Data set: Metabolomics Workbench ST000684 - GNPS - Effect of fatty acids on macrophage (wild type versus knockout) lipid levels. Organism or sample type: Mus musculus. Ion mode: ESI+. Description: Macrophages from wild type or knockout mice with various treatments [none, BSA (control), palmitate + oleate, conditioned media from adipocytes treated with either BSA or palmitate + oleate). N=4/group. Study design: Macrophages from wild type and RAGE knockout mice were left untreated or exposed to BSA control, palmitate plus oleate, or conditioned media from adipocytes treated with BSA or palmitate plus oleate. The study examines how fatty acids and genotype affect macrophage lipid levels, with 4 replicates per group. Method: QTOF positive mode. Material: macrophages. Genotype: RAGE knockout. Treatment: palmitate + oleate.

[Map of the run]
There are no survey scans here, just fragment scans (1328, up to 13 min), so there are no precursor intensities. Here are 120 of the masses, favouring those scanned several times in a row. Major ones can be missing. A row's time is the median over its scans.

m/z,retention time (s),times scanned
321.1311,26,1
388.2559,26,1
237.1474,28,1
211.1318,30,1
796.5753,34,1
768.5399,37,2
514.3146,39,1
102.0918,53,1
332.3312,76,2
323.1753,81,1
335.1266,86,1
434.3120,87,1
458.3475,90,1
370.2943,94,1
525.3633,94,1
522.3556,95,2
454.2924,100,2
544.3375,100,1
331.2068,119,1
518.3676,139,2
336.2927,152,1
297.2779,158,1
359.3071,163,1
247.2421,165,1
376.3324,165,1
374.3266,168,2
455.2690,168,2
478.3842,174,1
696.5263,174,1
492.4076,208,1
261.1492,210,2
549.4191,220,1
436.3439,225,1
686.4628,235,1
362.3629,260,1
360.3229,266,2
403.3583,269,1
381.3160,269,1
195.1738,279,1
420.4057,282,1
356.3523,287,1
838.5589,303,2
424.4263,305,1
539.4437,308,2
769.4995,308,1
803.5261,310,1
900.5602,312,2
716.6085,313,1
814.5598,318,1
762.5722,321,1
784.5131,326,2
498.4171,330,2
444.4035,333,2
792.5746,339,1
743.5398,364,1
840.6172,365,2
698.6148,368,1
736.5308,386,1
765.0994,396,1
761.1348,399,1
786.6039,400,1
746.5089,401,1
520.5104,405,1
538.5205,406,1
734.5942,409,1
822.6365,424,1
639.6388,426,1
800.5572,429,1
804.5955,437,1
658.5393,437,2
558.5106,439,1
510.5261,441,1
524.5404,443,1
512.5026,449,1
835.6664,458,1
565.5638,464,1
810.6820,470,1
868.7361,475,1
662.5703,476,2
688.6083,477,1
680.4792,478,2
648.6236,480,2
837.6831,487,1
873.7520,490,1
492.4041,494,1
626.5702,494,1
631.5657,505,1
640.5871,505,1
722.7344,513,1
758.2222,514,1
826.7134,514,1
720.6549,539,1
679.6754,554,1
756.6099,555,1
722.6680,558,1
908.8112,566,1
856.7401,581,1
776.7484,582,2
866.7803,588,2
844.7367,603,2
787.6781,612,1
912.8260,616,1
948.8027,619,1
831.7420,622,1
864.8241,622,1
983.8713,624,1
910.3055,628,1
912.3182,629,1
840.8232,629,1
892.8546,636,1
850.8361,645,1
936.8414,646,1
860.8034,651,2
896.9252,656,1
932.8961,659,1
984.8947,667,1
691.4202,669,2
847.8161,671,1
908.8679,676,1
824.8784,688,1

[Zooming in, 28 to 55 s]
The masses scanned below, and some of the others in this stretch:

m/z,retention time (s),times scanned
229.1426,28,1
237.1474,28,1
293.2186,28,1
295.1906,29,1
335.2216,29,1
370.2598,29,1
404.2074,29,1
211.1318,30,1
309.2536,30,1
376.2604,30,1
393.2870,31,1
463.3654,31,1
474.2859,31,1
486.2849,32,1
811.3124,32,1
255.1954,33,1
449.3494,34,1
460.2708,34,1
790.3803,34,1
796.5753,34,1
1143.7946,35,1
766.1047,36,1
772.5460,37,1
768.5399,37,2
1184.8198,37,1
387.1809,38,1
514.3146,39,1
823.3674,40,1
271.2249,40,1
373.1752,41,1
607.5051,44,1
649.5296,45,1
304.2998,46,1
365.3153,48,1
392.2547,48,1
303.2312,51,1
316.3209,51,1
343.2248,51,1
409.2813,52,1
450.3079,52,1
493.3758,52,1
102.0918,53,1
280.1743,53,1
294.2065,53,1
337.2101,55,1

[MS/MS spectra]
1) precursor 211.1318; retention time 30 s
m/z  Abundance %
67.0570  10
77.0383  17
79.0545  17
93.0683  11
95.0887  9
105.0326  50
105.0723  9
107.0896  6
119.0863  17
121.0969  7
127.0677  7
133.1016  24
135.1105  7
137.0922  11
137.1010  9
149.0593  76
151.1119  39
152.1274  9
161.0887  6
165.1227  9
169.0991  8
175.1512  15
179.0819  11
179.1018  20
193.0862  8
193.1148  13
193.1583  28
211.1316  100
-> Best ion formula, uncertain: C12H19O3+. (p = 0.84).
Assigned peaks:
77.0383 C6H5+
79.0545 C6H7+
105.0326 C7H5O+
119.0863 C9H11+
133.1016 C10H13+
149.0593 C9H9O2+
151.1119 C10H15O+
211.1316 C12H19O3+ (precursor)

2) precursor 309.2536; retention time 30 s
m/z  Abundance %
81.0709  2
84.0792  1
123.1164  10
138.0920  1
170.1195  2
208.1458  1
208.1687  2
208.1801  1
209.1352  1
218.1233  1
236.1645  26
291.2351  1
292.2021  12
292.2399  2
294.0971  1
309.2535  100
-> Best ion formula, uncertain: C18H33N2O2+. (p = 0.74).
Assigned peaks:
81.0709 C6H9+
123.1164 C9H15+
208.1687 C13H22NO+
236.1645 C14H22NO2+
309.2535 C18H33N2O2+ (precursor)

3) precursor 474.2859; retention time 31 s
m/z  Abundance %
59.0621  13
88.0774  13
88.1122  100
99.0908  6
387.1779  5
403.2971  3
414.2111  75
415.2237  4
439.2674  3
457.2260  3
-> Fragments with one fitting formula: 99.0908 C5H11N2+, 88.1122 C5H14N+. Formula: undetermined. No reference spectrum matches.

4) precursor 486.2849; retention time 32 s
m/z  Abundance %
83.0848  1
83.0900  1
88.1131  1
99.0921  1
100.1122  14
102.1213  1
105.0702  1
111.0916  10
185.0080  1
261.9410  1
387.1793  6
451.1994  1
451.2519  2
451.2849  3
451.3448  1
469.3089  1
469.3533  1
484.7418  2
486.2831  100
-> Fragments with one fitting formula: 111.0916 C6H11N2+, 105.0702 C8H9+, 100.1122 C6H14N+, 99.0921 C5H11N2+, 83.0848 C6H11+. Formula: undetermined. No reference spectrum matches.

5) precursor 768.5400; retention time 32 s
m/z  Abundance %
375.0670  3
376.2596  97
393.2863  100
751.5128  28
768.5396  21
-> [2M+NH4]+ of C21H33N3O3; best candidate, uncertain: CC(C)(C)C(=O)Nc1cc(NC(=O)C(C)(C)C)cc(NC(=O)C(C)(C)C)c1. (p = 0.64). Class: Benzene and substituted derivatives. This ion alone may not settle the call.
Assigned peaks:
376.2596 C21H34N3O3+
393.2863 C21H37N4O3+
751.5128 C42H67N6O6+
768.5396 C42H70N7O6+ (precursor)

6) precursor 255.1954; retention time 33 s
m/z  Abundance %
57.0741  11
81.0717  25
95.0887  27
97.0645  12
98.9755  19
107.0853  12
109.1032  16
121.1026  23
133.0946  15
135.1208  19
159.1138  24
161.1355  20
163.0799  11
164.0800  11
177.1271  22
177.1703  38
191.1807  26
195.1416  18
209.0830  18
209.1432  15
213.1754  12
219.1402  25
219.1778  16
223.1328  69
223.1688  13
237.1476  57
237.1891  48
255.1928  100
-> Neutral losses: CH4O to 223.1688. Fragments with one fitting formula: 107.0853 C8H11+. Formula: undetermined. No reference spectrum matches.

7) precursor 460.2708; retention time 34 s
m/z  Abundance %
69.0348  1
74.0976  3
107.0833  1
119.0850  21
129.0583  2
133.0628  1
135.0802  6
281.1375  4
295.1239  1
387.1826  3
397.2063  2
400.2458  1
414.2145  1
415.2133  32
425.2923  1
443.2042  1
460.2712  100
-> Best ion formula, uncertain: C26H38NO6+. (p = 0.59).
Assigned peaks:
119.0850 C9H11+
135.0802 C9H11O+
281.1375 C15H21O5+
387.1826 C22H27O6+
415.2133 C24H31O6+
460.2712 C26H38NO6+ (precursor)

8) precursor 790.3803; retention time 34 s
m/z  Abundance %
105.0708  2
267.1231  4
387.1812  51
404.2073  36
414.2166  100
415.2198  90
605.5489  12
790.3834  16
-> Best ion formula, uncertain: C44H56NO12+. This ion alone may not settle the call. (p = 0.61).
Assigned peaks:
387.1812 C22H27O6+
404.2073 C22H30NO6+
414.2166 C28H30O3+•
790.3834 C44H56NO12+ (precursor)

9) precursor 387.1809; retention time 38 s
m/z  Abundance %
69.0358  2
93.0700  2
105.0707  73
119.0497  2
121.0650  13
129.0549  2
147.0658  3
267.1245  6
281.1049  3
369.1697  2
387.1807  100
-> Likely formula C22H26O6 ([M+H]+, ion C22H27O6+). (p = 0.90).
Structure candidates for C22H26O6 [M+H]+, most likely first:
Cc1ccc(C2OC3COC(c4ccc(C)cc4)OC3C(C(O)CO)O2)cc1 (0.51)
Cc1ccc(C2OCC(C3OC(c4ccc(C)cc4)OC3C(O)CO)O2)cc1 (0.05)
Cc1ccc(C2OCC(C(O)C(O)C3COC(c4ccc(C)cc4)O3)O2)cc1 (0.04)
something else (0.40)
Assigned peaks:
105.0707 C8H9+
121.0650 C8H9O+
147.0658 C6H11O4+
267.1245 C14H19O5+
387.1807 C22H27O6+ (precursor)

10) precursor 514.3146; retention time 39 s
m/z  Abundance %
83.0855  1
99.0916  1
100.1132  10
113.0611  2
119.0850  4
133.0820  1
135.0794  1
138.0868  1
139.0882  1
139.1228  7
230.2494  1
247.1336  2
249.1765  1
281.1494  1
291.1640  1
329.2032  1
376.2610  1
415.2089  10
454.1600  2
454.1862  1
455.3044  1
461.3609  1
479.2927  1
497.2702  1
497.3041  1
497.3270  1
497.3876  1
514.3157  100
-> Fragments with one fitting formula: 139.1228 C8H15N2+, 119.0850 C9H11+, 100.1132 C6H14N+, 99.0916 C5H11N2+, 83.0855 C6H11+. Formula: undetermined. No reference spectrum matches.

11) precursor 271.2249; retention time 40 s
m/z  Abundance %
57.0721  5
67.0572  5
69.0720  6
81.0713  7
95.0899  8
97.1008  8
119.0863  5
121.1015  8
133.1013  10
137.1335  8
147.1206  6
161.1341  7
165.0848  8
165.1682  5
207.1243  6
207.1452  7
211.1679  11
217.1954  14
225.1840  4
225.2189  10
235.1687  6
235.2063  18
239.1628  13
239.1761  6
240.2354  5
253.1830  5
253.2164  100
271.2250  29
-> Likely formula C16H30O3 ([M+H]+, ion C16H31O3+). This scan alone may not settle the call. (p = 0.85).
Structure candidates for C16H30O3 [M+H]+, most likely first:
8-Oxohexadecanoic acid, CCCCCCCCC(=O)CCCCCCC(=O)O (0.07)
4-keto palmitic acid, CCCCCCCCCCCCC(=O)CCC(=O)O (0.04)
9-Oxohexadecanoic acid, CCCCCCCC(=O)CCCCCCCC(=O)O (0.03)
something else (0.86)
Assigned peaks:
97.1008 C7H13+
119.0863 C9H11+
121.1015 C9H13+
133.1013 C10H13+
137.1335 C10H17+
211.1679 C13H23O2+
217.1954 C16H25+
225.1840 C14H25O2+
235.2063 C16H27O+
253.2164 C16H29O2+
271.2250 C16H31O3+ (precursor)

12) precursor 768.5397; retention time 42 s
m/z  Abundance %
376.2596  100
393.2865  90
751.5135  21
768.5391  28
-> [2M+NH4]+ of C21H33N3O3; best candidate, uncertain: CC(C)(C)C(=O)Nc1cc(NC(=O)C(C)(C)C)cc(NC(=O)C(C)(C)C)c1. This ion alone may not settle the call. (p = 0.58).
Assigned peaks:
376.2596 C21H34N3O3+
393.2865 C21H37N4O3+
751.5135 C42H67N6O6+
768.5391 C42H70N7O6+ (precursor)

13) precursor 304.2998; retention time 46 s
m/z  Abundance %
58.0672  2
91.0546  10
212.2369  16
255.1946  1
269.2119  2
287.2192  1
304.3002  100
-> [M]+ of C21H38N: Benzododecinium, CCCCCCCCCCCC[N+](C)(C)Cc1ccccc1, or an isomer much like it. (p = 0.94). Class: Benzene and substituted derivatives.
Assigned peaks:
91.0546 C7H7+
212.2369 C14H30N+
304.3002 C21H38N+ (precursor)

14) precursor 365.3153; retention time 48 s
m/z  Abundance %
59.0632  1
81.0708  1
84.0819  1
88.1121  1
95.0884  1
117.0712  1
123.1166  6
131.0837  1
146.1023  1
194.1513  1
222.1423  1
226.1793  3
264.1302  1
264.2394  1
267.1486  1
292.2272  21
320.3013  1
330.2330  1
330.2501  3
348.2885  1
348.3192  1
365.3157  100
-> Best ion formula, uncertain: C22H41N2O2+. This scan alone may not settle the call. (p = 0.78).
Structure candidates for C22H40N2O2 [M+H]+, most likely first:
CC(C)C1C(=O)N(C2CC(C)(C)NC(C)(C)C2)C(=O)C1CCC(C)(C)C (0.08)
CCC(C)(CC)C1C(=O)N(C2CC(C)(C)NC(C)(C)C2)C(=O)C1C(C)C (0.05)
something else (0.87)
Assigned peaks:
88.1121 C5H14N+
123.1166 C9H15+
226.1793 C13H24NO2+
292.2272 C18H30NO2+
348.2885 C22H38NO2+
365.3157 C22H41N2O2+ (precursor)

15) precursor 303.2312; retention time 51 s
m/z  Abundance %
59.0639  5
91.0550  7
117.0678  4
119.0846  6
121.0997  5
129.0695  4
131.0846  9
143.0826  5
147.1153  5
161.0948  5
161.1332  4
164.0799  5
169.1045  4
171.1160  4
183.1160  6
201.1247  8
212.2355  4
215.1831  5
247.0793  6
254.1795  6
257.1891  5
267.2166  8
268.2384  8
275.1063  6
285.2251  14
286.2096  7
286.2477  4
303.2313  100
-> The ion is C20H31O2+.

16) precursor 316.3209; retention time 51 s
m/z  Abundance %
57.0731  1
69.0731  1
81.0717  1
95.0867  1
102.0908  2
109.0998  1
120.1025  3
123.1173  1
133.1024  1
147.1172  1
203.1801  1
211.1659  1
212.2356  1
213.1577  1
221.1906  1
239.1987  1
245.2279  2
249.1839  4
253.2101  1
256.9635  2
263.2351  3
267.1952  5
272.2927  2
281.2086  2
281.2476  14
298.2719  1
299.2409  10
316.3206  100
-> Fragments with one fitting formula: 120.1025 C5H14NO2+. Formula: undetermined. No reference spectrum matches.

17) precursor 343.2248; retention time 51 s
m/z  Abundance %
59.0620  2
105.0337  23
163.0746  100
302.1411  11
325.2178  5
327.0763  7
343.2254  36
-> Candidate ion formulas, none certain: C22H31O3+, score 0.74; C17H31N2O5+, score 0.12. If C22H31O3+: assigned ions: 325.2178 C22H29O2+, 163.0746 C10H11O2+, 105.0337 C7H5O+. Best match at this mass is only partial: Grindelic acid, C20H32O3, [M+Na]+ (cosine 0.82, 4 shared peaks).

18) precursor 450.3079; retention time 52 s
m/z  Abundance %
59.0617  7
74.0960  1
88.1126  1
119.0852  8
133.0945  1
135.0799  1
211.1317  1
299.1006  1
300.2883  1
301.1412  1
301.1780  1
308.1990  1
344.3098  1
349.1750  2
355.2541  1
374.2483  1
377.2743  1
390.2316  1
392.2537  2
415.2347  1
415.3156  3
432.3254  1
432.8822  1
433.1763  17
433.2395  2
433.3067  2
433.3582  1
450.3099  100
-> Best ion formula, uncertain: C23H40N5O4+. This ion alone may not settle the call.

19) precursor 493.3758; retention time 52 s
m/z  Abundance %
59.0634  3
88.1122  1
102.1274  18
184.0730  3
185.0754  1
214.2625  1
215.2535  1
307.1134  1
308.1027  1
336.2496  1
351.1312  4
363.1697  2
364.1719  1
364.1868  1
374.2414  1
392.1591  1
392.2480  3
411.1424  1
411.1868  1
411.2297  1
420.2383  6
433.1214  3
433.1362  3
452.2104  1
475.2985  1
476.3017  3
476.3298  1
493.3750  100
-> Fragments with one fitting formula: 102.1274 C6H16N+, 88.1122 C5H14N+. Formula: undetermined. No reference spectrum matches.

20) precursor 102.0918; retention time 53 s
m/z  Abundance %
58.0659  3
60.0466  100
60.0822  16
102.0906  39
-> Best ion formula, uncertain: C5H12NO+.

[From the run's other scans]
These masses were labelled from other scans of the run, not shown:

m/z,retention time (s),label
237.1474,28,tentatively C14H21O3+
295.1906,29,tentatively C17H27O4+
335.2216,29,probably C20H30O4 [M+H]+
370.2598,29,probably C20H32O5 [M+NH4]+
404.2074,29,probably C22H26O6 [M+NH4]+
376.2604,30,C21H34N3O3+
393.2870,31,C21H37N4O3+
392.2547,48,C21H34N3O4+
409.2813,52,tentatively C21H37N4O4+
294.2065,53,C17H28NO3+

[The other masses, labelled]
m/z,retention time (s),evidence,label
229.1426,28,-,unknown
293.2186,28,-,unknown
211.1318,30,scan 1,tentatively C12H19O3+
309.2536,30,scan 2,tentatively C18H33N2O2+
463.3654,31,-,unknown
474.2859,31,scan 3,unknown
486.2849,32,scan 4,unknown
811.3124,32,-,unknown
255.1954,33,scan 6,unknown
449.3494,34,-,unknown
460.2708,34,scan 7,tentatively C26H38NO6+
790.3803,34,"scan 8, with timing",probably [2M+NH4]+ of the molecule that gives 387.1809 (C22H26O6)
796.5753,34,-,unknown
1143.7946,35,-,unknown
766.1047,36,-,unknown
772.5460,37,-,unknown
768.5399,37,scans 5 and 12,"tentatively CC(C)(C)C(=O)Nc1cc(NC(=O)C(C)(C)C)cc(NC(=O)C(C)(C)C)c1, C21H33N3O3 [2M+NH4]+, usually a lab contaminant"
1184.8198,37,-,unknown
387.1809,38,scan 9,probably C22H26O6 [M+H]+
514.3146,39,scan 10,unknown
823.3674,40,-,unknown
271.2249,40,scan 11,probably C16H30O3 [M+H]+
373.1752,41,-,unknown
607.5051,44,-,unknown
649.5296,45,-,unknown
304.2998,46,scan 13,"Benzododecinium or an isomer, C21H38N [M]+, usually a lab contaminant"
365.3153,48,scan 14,tentatively C22H41N2O2+
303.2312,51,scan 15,probably C20H31O2+
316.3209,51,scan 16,unknown
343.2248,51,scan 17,unknown
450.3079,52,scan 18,tentatively C23H40N5O4+
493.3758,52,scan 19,unknown
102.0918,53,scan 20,tentatively C5H12NO+
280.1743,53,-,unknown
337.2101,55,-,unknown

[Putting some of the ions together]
- At 38 s, 2 masses probably come from one molecule, C22H26O6: 387.1809 [M+H]+ and 790.3803 [2M+NH4]+.